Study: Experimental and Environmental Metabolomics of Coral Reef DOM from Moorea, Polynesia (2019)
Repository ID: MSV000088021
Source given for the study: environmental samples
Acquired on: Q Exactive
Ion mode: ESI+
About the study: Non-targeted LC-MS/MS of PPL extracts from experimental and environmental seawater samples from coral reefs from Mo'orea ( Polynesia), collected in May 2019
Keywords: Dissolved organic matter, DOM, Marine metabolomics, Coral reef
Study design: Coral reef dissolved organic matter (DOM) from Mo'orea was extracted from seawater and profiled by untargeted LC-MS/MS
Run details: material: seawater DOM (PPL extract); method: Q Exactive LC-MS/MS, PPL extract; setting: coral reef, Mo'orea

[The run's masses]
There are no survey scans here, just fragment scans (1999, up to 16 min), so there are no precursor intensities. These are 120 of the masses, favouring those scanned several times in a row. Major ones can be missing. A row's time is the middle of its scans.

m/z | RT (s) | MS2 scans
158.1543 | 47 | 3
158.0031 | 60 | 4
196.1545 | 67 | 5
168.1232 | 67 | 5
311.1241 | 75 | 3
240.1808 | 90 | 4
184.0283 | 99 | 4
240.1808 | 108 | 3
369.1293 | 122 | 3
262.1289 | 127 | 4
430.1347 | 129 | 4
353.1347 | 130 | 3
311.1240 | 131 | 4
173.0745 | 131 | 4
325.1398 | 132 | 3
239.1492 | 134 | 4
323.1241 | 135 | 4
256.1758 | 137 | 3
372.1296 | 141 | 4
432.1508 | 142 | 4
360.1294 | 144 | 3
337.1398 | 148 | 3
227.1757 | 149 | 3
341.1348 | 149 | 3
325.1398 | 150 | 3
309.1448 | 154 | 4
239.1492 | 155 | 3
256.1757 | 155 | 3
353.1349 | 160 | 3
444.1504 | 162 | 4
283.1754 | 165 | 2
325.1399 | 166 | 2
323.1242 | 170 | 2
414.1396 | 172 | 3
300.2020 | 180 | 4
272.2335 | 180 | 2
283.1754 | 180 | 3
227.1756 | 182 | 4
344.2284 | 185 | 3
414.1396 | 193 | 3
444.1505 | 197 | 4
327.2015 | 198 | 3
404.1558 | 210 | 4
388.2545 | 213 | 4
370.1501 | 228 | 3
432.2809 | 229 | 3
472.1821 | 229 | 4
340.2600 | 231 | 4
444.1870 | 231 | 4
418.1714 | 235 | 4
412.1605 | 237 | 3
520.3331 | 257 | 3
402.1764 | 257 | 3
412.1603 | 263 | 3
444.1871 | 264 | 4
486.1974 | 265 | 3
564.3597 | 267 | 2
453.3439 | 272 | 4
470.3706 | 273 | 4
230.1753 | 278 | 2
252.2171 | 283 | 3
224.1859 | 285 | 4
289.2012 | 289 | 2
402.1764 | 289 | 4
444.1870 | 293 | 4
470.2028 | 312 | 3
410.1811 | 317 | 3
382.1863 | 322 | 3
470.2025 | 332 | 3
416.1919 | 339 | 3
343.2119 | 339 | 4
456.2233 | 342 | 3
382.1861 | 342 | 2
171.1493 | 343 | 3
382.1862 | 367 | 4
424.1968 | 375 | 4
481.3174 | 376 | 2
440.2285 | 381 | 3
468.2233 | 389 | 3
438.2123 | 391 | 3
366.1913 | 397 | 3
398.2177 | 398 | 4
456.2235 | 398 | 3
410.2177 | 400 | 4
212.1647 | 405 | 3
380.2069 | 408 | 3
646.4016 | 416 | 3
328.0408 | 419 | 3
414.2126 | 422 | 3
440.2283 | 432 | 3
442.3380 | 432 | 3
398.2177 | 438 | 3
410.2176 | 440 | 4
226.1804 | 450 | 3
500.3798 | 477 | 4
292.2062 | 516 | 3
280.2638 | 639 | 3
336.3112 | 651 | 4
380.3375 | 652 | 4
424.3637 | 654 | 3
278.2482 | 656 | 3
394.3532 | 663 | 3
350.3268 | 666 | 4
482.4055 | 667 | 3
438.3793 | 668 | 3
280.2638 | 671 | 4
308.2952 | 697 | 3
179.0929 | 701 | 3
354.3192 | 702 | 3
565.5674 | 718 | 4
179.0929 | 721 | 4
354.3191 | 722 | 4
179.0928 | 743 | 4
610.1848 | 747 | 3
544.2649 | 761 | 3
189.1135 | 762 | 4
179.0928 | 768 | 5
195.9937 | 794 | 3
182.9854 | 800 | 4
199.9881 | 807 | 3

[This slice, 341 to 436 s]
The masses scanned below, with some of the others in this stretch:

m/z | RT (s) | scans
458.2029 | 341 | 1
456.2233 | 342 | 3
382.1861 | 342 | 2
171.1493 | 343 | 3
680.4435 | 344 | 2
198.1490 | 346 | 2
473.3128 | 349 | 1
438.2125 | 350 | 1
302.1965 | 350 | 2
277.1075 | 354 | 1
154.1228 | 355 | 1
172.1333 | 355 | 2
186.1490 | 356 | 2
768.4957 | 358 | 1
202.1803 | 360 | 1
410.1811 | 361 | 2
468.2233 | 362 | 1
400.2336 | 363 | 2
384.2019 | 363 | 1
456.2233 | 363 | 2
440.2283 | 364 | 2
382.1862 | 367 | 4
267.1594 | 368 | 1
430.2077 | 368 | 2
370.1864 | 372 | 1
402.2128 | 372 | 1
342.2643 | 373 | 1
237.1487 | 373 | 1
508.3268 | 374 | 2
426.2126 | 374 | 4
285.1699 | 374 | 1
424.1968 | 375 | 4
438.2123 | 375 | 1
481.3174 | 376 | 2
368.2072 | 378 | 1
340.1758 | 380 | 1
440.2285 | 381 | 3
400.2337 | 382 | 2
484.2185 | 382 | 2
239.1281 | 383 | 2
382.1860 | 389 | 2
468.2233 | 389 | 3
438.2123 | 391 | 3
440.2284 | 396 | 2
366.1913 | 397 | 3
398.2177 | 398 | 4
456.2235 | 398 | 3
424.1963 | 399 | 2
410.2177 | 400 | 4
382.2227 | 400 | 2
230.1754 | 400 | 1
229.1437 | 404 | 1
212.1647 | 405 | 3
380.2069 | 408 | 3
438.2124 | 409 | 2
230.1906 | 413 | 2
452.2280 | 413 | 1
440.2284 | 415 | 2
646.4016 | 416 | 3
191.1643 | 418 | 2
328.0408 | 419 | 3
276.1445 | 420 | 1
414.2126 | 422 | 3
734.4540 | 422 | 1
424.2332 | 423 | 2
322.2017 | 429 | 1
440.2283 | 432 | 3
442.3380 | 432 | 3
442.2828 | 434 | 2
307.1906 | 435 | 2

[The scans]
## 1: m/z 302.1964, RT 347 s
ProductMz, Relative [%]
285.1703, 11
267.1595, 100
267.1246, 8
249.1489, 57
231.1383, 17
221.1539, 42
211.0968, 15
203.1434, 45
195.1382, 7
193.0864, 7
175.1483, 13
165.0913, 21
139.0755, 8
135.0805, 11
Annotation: Likely formula C15H24O5 ([M+NH4]+, ion C15H28NO5+). (p = 0.97).
Peak assignments: 285.1703: C15H25O5+ (NH3 lost) | 267.1595: C15H23O4+ (H2O + NH3 lost) | 249.1489: C15H21O3+ (2 H2O + NH3 lost) | 231.1383: C15H19O2+ | 221.1539: C14H21O2+ | 203.1434: C14H19O+ | 195.1382: C12H19O2+ (C3H9NO3 lost) | 175.1483: C13H19+ | 165.0913: C10H13O2+ | 139.0755: C8H11O2+ (C7H17NO3 lost) | 135.0805: C9H11O+

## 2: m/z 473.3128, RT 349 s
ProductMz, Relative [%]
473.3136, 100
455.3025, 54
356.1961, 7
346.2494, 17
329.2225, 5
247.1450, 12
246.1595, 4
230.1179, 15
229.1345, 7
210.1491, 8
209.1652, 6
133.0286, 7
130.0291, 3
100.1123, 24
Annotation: Likely formula C26H40N4O4 ([M+H]+, ion C26H41N4O4+). (p = 0.98).
Peak assignments: 473.3136: C26H41N4O4+ precursor | 455.3025: C26H39N4O3+ (H2O lost) | 346.2494: C20H32N3O2+ (C6H9NO2 lost) | 329.2225: C20H29N2O2+ (C6H12N2O2 lost) | 247.1450: C14H19N2O2+ | 246.1595: C14H20N3O+ | 230.1179: C14H16NO2+ | 229.1345: C14H17N2O+ | 210.1491: C12H20NO2+ | 209.1652: C12H21N2O+ | 133.0286: C8H5O2+ | 100.1123: C6H14N+

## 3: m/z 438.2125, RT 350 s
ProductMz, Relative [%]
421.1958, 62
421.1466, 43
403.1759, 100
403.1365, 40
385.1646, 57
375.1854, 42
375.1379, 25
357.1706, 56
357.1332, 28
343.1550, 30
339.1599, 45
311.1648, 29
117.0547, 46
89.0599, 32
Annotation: Likely formula C22H28O8 ([M+NH4]+, ion C22H32NO8+). (p = 0.93).
Peak assignments: 403.1759: C22H27O7+ (H2O + NH3 lost) | 385.1646: C22H25O6+ (2 H2O + NH3 lost) | 357.1706: C21H25O5+ | 357.1332: C20H21O6+ | 343.1550: C20H23O5+ | 339.1599: C21H23O4+ | 311.1648: C20H23O3+ | 117.0547: C5H9O3+ | 89.0599: C4H9O2+

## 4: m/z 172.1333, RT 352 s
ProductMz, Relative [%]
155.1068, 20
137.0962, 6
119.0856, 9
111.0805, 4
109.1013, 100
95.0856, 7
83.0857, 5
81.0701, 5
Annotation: Likely formula C9H14O2 ([M+NH4]+, ion C9H18NO2+). (p = 0.83).
Peak assignments: 155.1068: C9H15O2+ (NH3 lost) | 137.0962: C9H13O+ (H2O + NH3 lost) | 119.0856: C9H11+ (2 H2O + NH3 lost) | 111.0805: C7H11O+ (C2H7NO lost) | 109.1013: C8H13+ (CH5NO2 lost) | 95.0856: C7H11+ (C2H7NO2 lost) | 83.0857: C6H11+ (C3H7NO2 lost) | 81.0701: C6H9+ (C3H9NO2 lost)

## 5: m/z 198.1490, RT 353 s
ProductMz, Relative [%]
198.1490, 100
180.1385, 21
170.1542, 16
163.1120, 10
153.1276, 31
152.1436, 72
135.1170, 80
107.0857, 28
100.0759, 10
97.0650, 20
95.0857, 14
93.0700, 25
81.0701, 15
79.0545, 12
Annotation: The ion is C11H20NO2+. (p = 1.00).
Peak assignments: 198.1490: C11H20NO2+ precursor | 180.1385: C11H18NO+ (H2O lost) | 170.1542: C10H20NO+ (CO lost) | 163.1120: C11H15O+ (H2O + NH3 lost) | 153.1276: C10H17O+ (CH3NO lost) | 152.1436: C10H18N+ (CH2O2 lost) | 135.1170: C10H15+ (CH5NO2 lost) | 107.0857: C8H11+ (C3H9NO2 lost) | 100.0759: C5H10NO+ (C6H10O lost) | 97.0650: C6H9O+ (C5H11NO lost) | 95.0857: C7H11+ (C4H9NO2 lost) | 93.0700: C7H9+ (C4H11NO2 lost) | 81.0701: C6H9+ (C5H11NO2 lost) | 79.0545: C6H7+ (C5H13NO2 lost)

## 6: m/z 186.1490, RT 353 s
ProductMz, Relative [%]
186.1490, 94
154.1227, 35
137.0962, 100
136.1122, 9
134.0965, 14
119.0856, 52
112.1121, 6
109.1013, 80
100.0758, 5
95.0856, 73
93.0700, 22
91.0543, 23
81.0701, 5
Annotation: The ion is C10H20NO2+. (p = 1.00).
Peak assignments: 186.1490: C10H20NO2+ precursor | 154.1227: C9H16NO+ (CH4O lost) | 137.0962: C9H13O+ | 136.1122: C9H14N+ | 134.0965: C9H12N+ | 119.0856: C9H11+ | 112.1121: C7H14N+ (C3H6O2 lost) | 109.1013: C8H13+ (C2H7NO2 lost) | 100.0758: C5H10NO+ (C5H10O lost) | 95.0856: C7H11+ (C3H9NO2 lost) | 93.0700: C7H9+ | 91.0543: C7H7+ | 81.0701: C6H9+ (C4H11NO2 lost)

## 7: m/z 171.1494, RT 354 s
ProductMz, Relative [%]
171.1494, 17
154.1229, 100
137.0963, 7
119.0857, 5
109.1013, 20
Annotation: Likely formula C9H18N2O ([M+H]+, ion C9H19N2O+). (p = 0.73).
Structure candidates for C9H18N2O [M+H]+, most likely first: 2-[1-(aminomethyl)cyclohexyl]acetamide, NCC1(CC(N)=O)CCCCC1: 0.18 | 7-(3-aminopropyl)azepan-2-one, NCCCC1CCCCC(=O)N1: 0.03 | other: 0.79
Peak assignments: 171.1494: C9H19N2O+ precursor | 154.1229: C9H16NO+ (NH3 lost) | 109.1013: C8H13+ (CH6N2O lost)

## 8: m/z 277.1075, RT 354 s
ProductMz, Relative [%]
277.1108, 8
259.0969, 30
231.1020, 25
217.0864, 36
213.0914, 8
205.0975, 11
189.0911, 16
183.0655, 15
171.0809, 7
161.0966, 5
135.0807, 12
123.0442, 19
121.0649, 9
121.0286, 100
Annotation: Likely formula C15H16O5 ([M+H]+, ion C15H17O5+). (p = 0.91).
Peak assignments: 259.0969: C15H15O4+ (H2O lost) | 231.1020: C14H15O3+ (CH2O2 lost) | 217.0864: C13H13O3+ (C2H4O2 lost) | 213.0914: C14H13O2+ (CH2O2 + H2O lost) | 189.0911: C12H13O2+ (C3H4O3 lost) | 183.0655: C9H11O4+ (C6H6O lost) | 171.0809: C12H11O+ (C3H6O4 lost) | 161.0966: C11H13O+ (C4H4O4 lost) | 135.0807: C9H11O+ (C6H6O4 lost) | 123.0442: C7H7O2+ (C8H10O3 lost) | 121.0649: C8H9O+ (C7H8O4 lost) | 121.0286: C7H5O2+ (C8H12O3 lost)

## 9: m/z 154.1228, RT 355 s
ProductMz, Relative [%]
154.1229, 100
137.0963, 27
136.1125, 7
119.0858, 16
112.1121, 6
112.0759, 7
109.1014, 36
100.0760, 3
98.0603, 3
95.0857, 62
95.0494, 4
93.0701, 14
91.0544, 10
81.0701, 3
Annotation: The ion is C9H16NO+. (p = 1.00).
Peak assignments: 154.1229: C9H16NO+ precursor | 137.0963: C9H13O+ (NH3 lost) | 136.1125: C9H14N+ (H2O lost) | 119.0858: C9H11+ (H2O + NH3 lost) | 112.1121: C7H14N+ (C2H2O lost) | 112.0759: C6H10NO+ (C3H6 lost) | 109.1014: C8H13+ (CH3NO lost) | 100.0760: C5H10NO+ (C4H6 lost) | 98.0603: C5H8NO+ (C4H8 lost) | 95.0857: C7H11+ (C2H5NO lost) | 95.0494: C6H7O+ (C3H9N lost) | 93.0701: C7H9+ (C2H7NO lost) | 91.0544: C7H7+ | 81.0701: C6H9+ (C3H7NO lost)

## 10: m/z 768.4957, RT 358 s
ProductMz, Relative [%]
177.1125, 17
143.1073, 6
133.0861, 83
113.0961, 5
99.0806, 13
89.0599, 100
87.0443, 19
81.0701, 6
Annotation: Likely formula C34H70O17 ([M+NH4]+, ion C34H74NO17+). (p = 0.92). Likely class: Organooxygen compounds.
Structure candidates for C34H70O17 [M+NH4]+, most likely first: CCC(CO)(COCCOCCOCCOCCOCCOCCOCCO)COCCOCCOCCOCCOCCOCCOCCO (in silico): 0.07 | CCC(COCCOCCOCCOCCO)(COCCOCCOCCOCCOCCO)COCCOCCOCCOCCOCCO (in silico): 0.04 | other: 0.89
Peak assignments: 177.1125: C8H17O4+ | 143.1073: C8H15O2+ | 133.0861: C6H13O3+ | 113.0961: C7H13O+ | 99.0806: C6H11O+ | 89.0599: C4H9O2+ | 87.0443: C4H7O2+ | 81.0701: C6H9+

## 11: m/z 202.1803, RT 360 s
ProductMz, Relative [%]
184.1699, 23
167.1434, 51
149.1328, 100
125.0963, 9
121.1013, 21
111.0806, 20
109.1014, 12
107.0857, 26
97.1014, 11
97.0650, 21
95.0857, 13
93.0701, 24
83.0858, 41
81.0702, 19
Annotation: The ion is C11H24NO2+. (p = 1.00).
Peak assignments: 184.1699: C11H22NO+ (H2O lost) | 167.1434: C11H19O+ (H2O + NH3 lost) | 149.1328: C11H17+ (2 H2O + NH3 lost) | 125.0963: C8H13O+ | 121.1013: C9H13+ | 111.0806: C7H11O+ | 109.1014: C8H13+ | 107.0857: C8H11+ | 97.1014: C7H13+ (C4H11NO2 lost) | 97.0650: C6H9O+ | 95.0857: C7H11+ | 93.0701: C7H9+ | 83.0858: C6H11+ (C5H13NO2 lost) | 81.0702: C6H9+

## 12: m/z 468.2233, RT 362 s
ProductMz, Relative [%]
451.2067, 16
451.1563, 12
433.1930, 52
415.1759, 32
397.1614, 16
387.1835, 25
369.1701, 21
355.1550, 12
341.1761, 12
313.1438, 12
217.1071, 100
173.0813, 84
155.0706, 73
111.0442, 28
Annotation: Likely formula C23H30O9 ([M+NH4]+, ion C23H34NO9+). (p = 0.93).
Peak assignments: 415.1759: C23H27O7+ (2 H2O + NH3 lost) | 369.1701: C22H25O5+ | 355.1550: C21H23O5+ | 341.1761: C21H25O4+ | 217.1071: C10H17O5+ | 173.0813: C8H13O4+ | 155.0706: C8H11O3+ | 111.0442: C6H7O2+

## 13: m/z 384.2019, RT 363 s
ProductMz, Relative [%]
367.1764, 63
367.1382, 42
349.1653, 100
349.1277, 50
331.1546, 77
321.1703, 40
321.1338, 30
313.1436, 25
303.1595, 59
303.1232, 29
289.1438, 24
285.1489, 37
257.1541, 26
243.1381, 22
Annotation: Likely formula C19H26O7 ([M+NH4]+, ion C19H30NO7+). (p = 0.99).
Peak assignments: 367.1764: C19H27O7+ (NH3 lost) | 349.1653: C19H25O6+ (H2O + NH3 lost) | 331.1546: C19H23O5+ (2 H2O + NH3 lost) | 321.1703: C18H25O5+ (CH5NO2 lost) | 321.1338: C17H21O6+ | 313.1436: C19H21O4+ | 303.1595: C18H23O4+ | 303.1232: C17H19O5+ | 289.1438: C17H21O4+ | 285.1489: C18H21O3+ | 257.1541: C17H21O2+ | 243.1381: C16H19O2+

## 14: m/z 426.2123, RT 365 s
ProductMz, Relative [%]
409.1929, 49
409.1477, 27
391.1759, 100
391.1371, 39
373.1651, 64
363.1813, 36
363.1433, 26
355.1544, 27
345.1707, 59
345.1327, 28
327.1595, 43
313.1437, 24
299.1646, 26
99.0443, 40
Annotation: Likely formula C21H28O8 ([M+NH4]+, ion C21H32NO8+). (p = 0.97).
Peak assignments: 391.1759: C21H27O7+ (H2O + NH3 lost) | 373.1651: C21H25O6+ (2 H2O + NH3 lost) | 363.1813: C20H27O6+ (CH5NO2 lost) | 363.1433: C19H23O7+ | 355.1544: C21H23O5+ | 345.1707: C20H25O5+ | 327.1595: C20H23O4+ | 313.1437: C19H21O4+ | 299.1646: C19H23O3+ | 99.0443: C5H7O2+

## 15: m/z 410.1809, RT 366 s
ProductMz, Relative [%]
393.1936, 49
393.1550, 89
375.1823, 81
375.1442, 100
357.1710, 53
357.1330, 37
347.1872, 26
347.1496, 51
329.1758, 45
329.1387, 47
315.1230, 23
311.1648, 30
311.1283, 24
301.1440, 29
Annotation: Likely formula C20H24O8 ([M+NH4]+, ion C20H28NO8+). (p = 0.95).
Peak assignments: 393.1550: C20H25O8+ (NH3 lost) | 375.1442: C20H23O7+ (H2O + NH3 lost) | 357.1330: C20H21O6+ (2 H2O + NH3 lost) | 347.1496: C19H23O6+ (CH5NO2 lost) | 329.1387: C19H21O5+ | 315.1230: C18H19O5+ | 311.1283: C19H19O4+ | 301.1440: C18H21O4+ (C2H7NO4 lost)

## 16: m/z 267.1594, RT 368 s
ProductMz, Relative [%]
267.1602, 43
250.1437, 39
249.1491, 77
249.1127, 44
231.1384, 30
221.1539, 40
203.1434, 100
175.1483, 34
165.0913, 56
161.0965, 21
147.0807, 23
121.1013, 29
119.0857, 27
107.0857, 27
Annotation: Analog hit: parthenolide | C=C1C(=O)OC2C1CCC(C)=CCCC1(C)OC21 | [M+H]+ | delta +18.0106 | +H2O. Ion formula C15H23O4+. The formula is firmer than the structure.
Peak assignments: 267.1602: C15H23O4+ precursor | 249.1491: C15H21O3+ (H2O lost) | 231.1384: C15H19O2+ (2 H2O lost) | 221.1539: C14H21O2+ (CH2O2 lost) | 203.1434: C14H19O+ (CH2O2 + H2O lost) | 175.1483: C13H19+ (C2H4O4 lost) | 165.0913: C10H13O2+ (C5H10O2 lost) | 161.0965: C11H13O+ (C4H10O3 lost) | 147.0807: C10H11O+ (C5H12O3 lost) | 121.1013: C9H13+ (C6H10O4 lost) | 119.0857: C9H11+ (C6H12O4 lost) | 107.0857: C8H11+ (C7H12O4 lost)

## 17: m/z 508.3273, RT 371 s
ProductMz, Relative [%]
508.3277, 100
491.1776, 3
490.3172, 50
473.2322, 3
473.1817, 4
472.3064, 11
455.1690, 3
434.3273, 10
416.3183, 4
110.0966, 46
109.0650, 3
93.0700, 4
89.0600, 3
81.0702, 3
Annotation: The ion is C28H46NO7+. (p = 1.00).
Peak assignments: 508.3277: C28H46NO7+ precursor | 490.3172: C28H44NO6+ (H2O lost) | 472.3064: C28H42NO5+ (2 H2O lost) | 434.3273: C26H44NO4+ (C2H2O3 lost) | 110.0966: C7H12N+ | 109.0650: C7H9O+ | 93.0700: C7H9+ | 81.0702: C6H9+

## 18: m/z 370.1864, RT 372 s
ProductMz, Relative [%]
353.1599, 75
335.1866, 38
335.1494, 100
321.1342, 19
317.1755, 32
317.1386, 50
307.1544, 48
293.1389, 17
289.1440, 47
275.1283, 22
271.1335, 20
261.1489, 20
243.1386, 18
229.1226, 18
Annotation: Likely formula C18H24O7 ([M+NH4]+, ion C18H28NO7+). (p = 0.97).
Peak assignments: 353.1599: C18H25O7+ (NH3 lost) | 335.1494: C18H23O6+ (H2O + NH3 lost) | 321.1342: C17H21O6+ | 317.1386: C18H21O5+ (2 H2O + NH3 lost) | 307.1544: C17H23O5+ (CH5NO2 lost) | 293.1389: C16H21O5+ (C2H7NO2 lost) | 289.1440: C17H21O4+ | 275.1283: C16H19O4+ | 271.1335: C17H19O3+ | 261.1489: C16H21O3+ (C2H7NO4 lost) | 243.1386: C16H19O2+ | 229.1226: C15H17O2+

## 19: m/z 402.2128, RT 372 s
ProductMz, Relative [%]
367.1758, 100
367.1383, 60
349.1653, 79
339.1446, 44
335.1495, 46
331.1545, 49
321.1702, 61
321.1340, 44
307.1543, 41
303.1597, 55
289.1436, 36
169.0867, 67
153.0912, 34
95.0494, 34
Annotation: Likely formula C19H28O8 ([M+NH4]+, ion C19H32NO8+). (p = 0.93).
Peak assignments: 367.1758: C19H27O7+ (H2O + NH3 lost) | 349.1653: C19H25O6+ (2 H2O + NH3 lost) | 339.1446: C17H23O7+ | 335.1495: C18H23O6+ | 331.1545: C19H23O5+ | 321.1702: C18H25O5+ | 321.1340: C17H21O6+ | 307.1543: C17H23O5+ | 303.1597: C18H23O4+ | 289.1436: C17H21O4+ | 169.0867: C9H13O3+ | 153.0912: C9H13O2+ | 95.0494: C6H7O+

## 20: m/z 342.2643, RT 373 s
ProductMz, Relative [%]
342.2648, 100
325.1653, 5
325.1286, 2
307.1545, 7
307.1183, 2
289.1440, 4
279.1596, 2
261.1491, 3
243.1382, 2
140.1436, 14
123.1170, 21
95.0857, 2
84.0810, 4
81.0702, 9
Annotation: The ion is C19H36NO4+. (p = 1.00). Likely class: Fatty Acyls.
Peak assignments: 342.2648: C19H36NO4+ precursor | 140.1436: C9H18N+ | 123.1170: C9H15+ | 95.0857: C7H11+ | 84.0810: C5H10N+ | 81.0702: C6H9+

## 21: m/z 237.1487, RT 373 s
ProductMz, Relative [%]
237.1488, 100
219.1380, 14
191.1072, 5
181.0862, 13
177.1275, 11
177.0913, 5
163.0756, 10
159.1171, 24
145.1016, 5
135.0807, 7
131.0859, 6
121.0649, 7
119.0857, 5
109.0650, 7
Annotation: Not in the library, but it fragments like parthenolide (C=C1C(=O)OC2C1CCC(C)=CCCC1(C)OC21) offset by -12.0000 = -C. Ion C14H21O3+, neutral C14H20O3. Treat the relationship as a lead only.
Peak assignments: 237.1488: C14H21O3+ precursor | 219.1380: C14H19O2+ (H2O lost) | 191.1072: C12H15O2+ (C2H6O lost) | 177.1275: C12H17O+ (C2H4O2 lost) | 177.0913: C11H13O2+ (C3H8O lost) | 163.0756: C10H11O2+ (C4H10O lost) | 159.1171: C12H15+ (C2H6O3 lost) | 145.1016: C11H13+ (C3H8O3 lost) | 135.0807: C9H11O+ (C5H10O2 lost) | 131.0859: C10H11+ (C4H10O3 lost) | 121.0649: C8H9O+ (C6H12O2 lost) | 119.0857: C9H11+ (C5H10O3 lost) | 109.0650: C7H9O+ (C7H12O2 lost)

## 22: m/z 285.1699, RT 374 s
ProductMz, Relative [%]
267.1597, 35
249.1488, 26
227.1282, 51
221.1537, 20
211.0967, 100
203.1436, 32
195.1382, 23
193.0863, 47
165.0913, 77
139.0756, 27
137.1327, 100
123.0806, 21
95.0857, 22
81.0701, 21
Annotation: Likely formula C15H24O5 ([M+H]+, ion C15H25O5+). (p = 0.93).
Peak assignments: 267.1597: C15H23O4+ (H2O lost) | 249.1488: C15H21O3+ (2 H2O lost) | 227.1282: C12H19O4+ (C3H6O lost) | 221.1537: C14H21O2+ (CH2O2 + H2O lost) | 211.0967: C11H15O4+ (C4H10O lost) | 203.1436: C14H19O+ | 195.1382: C12H19O2+ (C3H6O3 lost) | 165.0913: C10H13O2+ (C5H12O3 lost) | 139.0756: C8H11O2+ (C7H14O3 lost) | 137.1327: C10H17+ (C5H8O5 lost) | 123.0806: C8H11O+ (C7H14O4 lost) | 95.0857: C7H11+ (C8H14O5 lost) | 81.0701: C6H9+

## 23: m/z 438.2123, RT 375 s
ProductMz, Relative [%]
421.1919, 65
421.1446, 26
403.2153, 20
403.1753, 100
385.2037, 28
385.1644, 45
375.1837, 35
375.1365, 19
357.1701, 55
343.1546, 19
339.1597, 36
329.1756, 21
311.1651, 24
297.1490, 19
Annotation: Likely formula C22H28O8 ([M+NH4]+, ion C22H32NO8+). (p = 0.95).
Peak assignments: 403.1753: C22H27O7+ (H2O + NH3 lost) | 385.1644: C22H25O6+ (2 H2O + NH3 lost) | 357.1701: C21H25O5+ | 343.1546: C20H23O5+ | 339.1597: C21H23O4+ | 329.1756: C20H25O4+ (C2H7NO4 lost) | 311.1651: C20H23O3+ | 297.1490: C19H21O3+

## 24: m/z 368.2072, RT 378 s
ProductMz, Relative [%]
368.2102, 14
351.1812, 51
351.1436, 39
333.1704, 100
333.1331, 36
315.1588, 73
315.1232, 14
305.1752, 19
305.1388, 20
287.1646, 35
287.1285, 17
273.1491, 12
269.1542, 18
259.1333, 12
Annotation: Likely formula C19H26O6 ([M+NH4]+, ion C19H30NO6+). (p = 0.98).
Peak assignments: 368.2102: C19H30NO6+ precursor | 351.1812: C19H27O6+ (NH3 lost) | 333.1704: C19H25O5+ (H2O + NH3 lost) | 315.1588: C19H23O4+ (2 H2O + NH3 lost) | 305.1752: C18H25O4+ (CH5NO2 lost) | 305.1388: C17H21O5+ | 287.1646: C18H23O3+ | 287.1285: C17H19O4+ | 273.1491: C17H21O3+ | 269.1542: C18H21O2+ | 259.1333: C16H19O3+

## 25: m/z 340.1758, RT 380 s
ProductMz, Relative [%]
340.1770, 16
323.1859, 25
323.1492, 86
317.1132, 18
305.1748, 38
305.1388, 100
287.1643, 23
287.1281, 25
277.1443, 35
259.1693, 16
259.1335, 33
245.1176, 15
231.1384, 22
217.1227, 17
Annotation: Likely formula C17H22O6 ([M+NH4]+, ion C17H26NO6+). (p = 0.99).
Peak assignments: 340.1770: C17H26NO6+ precursor | 323.1492: C17H23O6+ (NH3 lost) | 305.1388: C17H21O5+ (H2O + NH3 lost) | 287.1281: C17H19O4+ (2 H2O + NH3 lost) | 277.1443: C16H21O4+ (CH5NO2 lost) | 259.1335: C16H19O3+ | 245.1176: C15H17O3+ | 231.1384: C15H19O2+ (C2H7NO4 lost) | 217.1227: C14H17O2+ (C3H9NO4 lost)

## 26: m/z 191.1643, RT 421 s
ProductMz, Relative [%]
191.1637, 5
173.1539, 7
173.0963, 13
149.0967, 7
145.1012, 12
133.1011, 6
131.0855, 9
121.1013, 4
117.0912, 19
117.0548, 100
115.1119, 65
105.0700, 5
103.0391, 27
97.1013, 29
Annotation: Best ion formula, uncertain: C10H23O3+.

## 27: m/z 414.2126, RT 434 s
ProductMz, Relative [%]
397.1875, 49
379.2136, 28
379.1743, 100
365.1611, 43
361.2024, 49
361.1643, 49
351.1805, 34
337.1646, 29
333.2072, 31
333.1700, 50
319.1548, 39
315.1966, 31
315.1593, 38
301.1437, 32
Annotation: Likely formula C20H28O8 ([M+NH4]+, ion C20H32NO8+). (p = 0.97).
Peak assignments: 365.1611: C19H25O7+ | 361.1643: C20H25O6+ (2 H2O + NH3 lost) | 351.1805: C19H27O6+ (CH5NO2 lost) | 337.1646: C18H25O6+ (C2H7NO2 lost) | 333.1700: C19H25O5+ | 319.1548: C18H23O5+ | 315.1593: C19H23O4+ | 301.1437: C18H21O4+

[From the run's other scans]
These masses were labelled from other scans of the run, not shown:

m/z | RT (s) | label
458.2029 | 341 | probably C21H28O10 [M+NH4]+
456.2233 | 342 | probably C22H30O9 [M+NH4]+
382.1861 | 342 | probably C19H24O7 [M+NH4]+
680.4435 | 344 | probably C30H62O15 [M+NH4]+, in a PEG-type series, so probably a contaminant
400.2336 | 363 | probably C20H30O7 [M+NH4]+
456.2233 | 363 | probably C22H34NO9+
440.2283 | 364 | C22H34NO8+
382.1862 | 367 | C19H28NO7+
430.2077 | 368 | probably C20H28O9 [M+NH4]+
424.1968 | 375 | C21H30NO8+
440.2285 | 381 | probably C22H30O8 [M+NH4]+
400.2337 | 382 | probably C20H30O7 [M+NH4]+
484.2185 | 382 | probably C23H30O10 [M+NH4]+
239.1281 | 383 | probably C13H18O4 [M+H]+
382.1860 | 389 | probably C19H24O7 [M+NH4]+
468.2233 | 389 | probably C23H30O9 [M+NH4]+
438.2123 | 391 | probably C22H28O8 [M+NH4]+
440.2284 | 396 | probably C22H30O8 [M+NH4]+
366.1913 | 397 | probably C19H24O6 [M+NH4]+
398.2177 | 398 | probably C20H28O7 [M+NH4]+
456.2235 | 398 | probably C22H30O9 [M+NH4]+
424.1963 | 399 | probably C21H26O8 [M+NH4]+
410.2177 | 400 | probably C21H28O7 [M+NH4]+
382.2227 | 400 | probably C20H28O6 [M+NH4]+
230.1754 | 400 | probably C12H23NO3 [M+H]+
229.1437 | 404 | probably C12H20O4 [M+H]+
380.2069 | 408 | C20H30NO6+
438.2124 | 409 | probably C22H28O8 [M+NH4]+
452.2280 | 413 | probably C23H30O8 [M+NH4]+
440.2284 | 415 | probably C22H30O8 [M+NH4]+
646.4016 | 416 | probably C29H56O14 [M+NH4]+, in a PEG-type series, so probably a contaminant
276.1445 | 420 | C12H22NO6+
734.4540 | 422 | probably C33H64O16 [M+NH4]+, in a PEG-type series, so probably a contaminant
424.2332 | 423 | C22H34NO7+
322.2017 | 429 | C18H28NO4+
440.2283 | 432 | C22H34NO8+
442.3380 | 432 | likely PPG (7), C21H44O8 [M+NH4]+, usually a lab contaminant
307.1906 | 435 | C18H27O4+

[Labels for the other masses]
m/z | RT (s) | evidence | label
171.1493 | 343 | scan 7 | probably C9H18N2O [M+H]+
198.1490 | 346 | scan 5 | C11H20NO2+
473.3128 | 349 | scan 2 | probably C26H40N4O4 [M+H]+
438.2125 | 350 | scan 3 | probably C22H28O8 [M+NH4]+
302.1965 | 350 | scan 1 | probably C15H24O5 [M+NH4]+
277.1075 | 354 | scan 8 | probably C15H16O5 [M+H]+
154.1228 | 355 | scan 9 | C9H16NO+
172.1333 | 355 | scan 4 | probably C9H14O2 [M+NH4]+
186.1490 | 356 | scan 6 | C10H20NO2+
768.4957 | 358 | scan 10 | probably C34H70O17 [M+NH4]+, in a PEG-type series, so probably a contaminant
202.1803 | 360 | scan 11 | C11H24NO2+
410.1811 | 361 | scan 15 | probably C20H24O8 [M+NH4]+
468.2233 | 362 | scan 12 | probably C23H30O9 [M+NH4]+
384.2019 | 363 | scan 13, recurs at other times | probably C19H26O7 [M+NH4]+ (perhaps background, or a peak's tail)
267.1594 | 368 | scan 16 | C15H23O4+
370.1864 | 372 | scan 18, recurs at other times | probably C18H24O7 [M+NH4]+ (perhaps background, or a peak's tail)
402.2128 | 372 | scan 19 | probably C19H28O8 [M+NH4]+
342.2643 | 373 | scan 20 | C19H36NO4+
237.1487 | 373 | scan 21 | C14H21O3+
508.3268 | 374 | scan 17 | C28H46NO7+
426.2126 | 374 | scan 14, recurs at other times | probably C21H28O8 [M+NH4]+ (perhaps background, or a peak's tail)
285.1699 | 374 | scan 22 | probably C15H24O5 [M+H]+
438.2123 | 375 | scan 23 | probably C22H28O8 [M+NH4]+
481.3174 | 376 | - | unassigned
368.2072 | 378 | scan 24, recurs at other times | probably C19H26O6 [M+NH4]+ (perhaps background, or a peak's tail)
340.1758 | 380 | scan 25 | probably C17H22O6 [M+NH4]+
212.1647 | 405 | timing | probably [M+H-H2O]+ of the molecule that gives 230.1754 (C12H23NO3)
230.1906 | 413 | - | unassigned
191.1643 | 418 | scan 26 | tentatively C10H23O3+
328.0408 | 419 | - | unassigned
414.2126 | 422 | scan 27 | probably C20H28O8 [M+NH4]+
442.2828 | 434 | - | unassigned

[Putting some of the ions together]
- At 400 s, 2 masses probably come from one molecule, C12H23NO3: 230.1754 [M+H]+ and 212.1647 [M+H-H2O]+.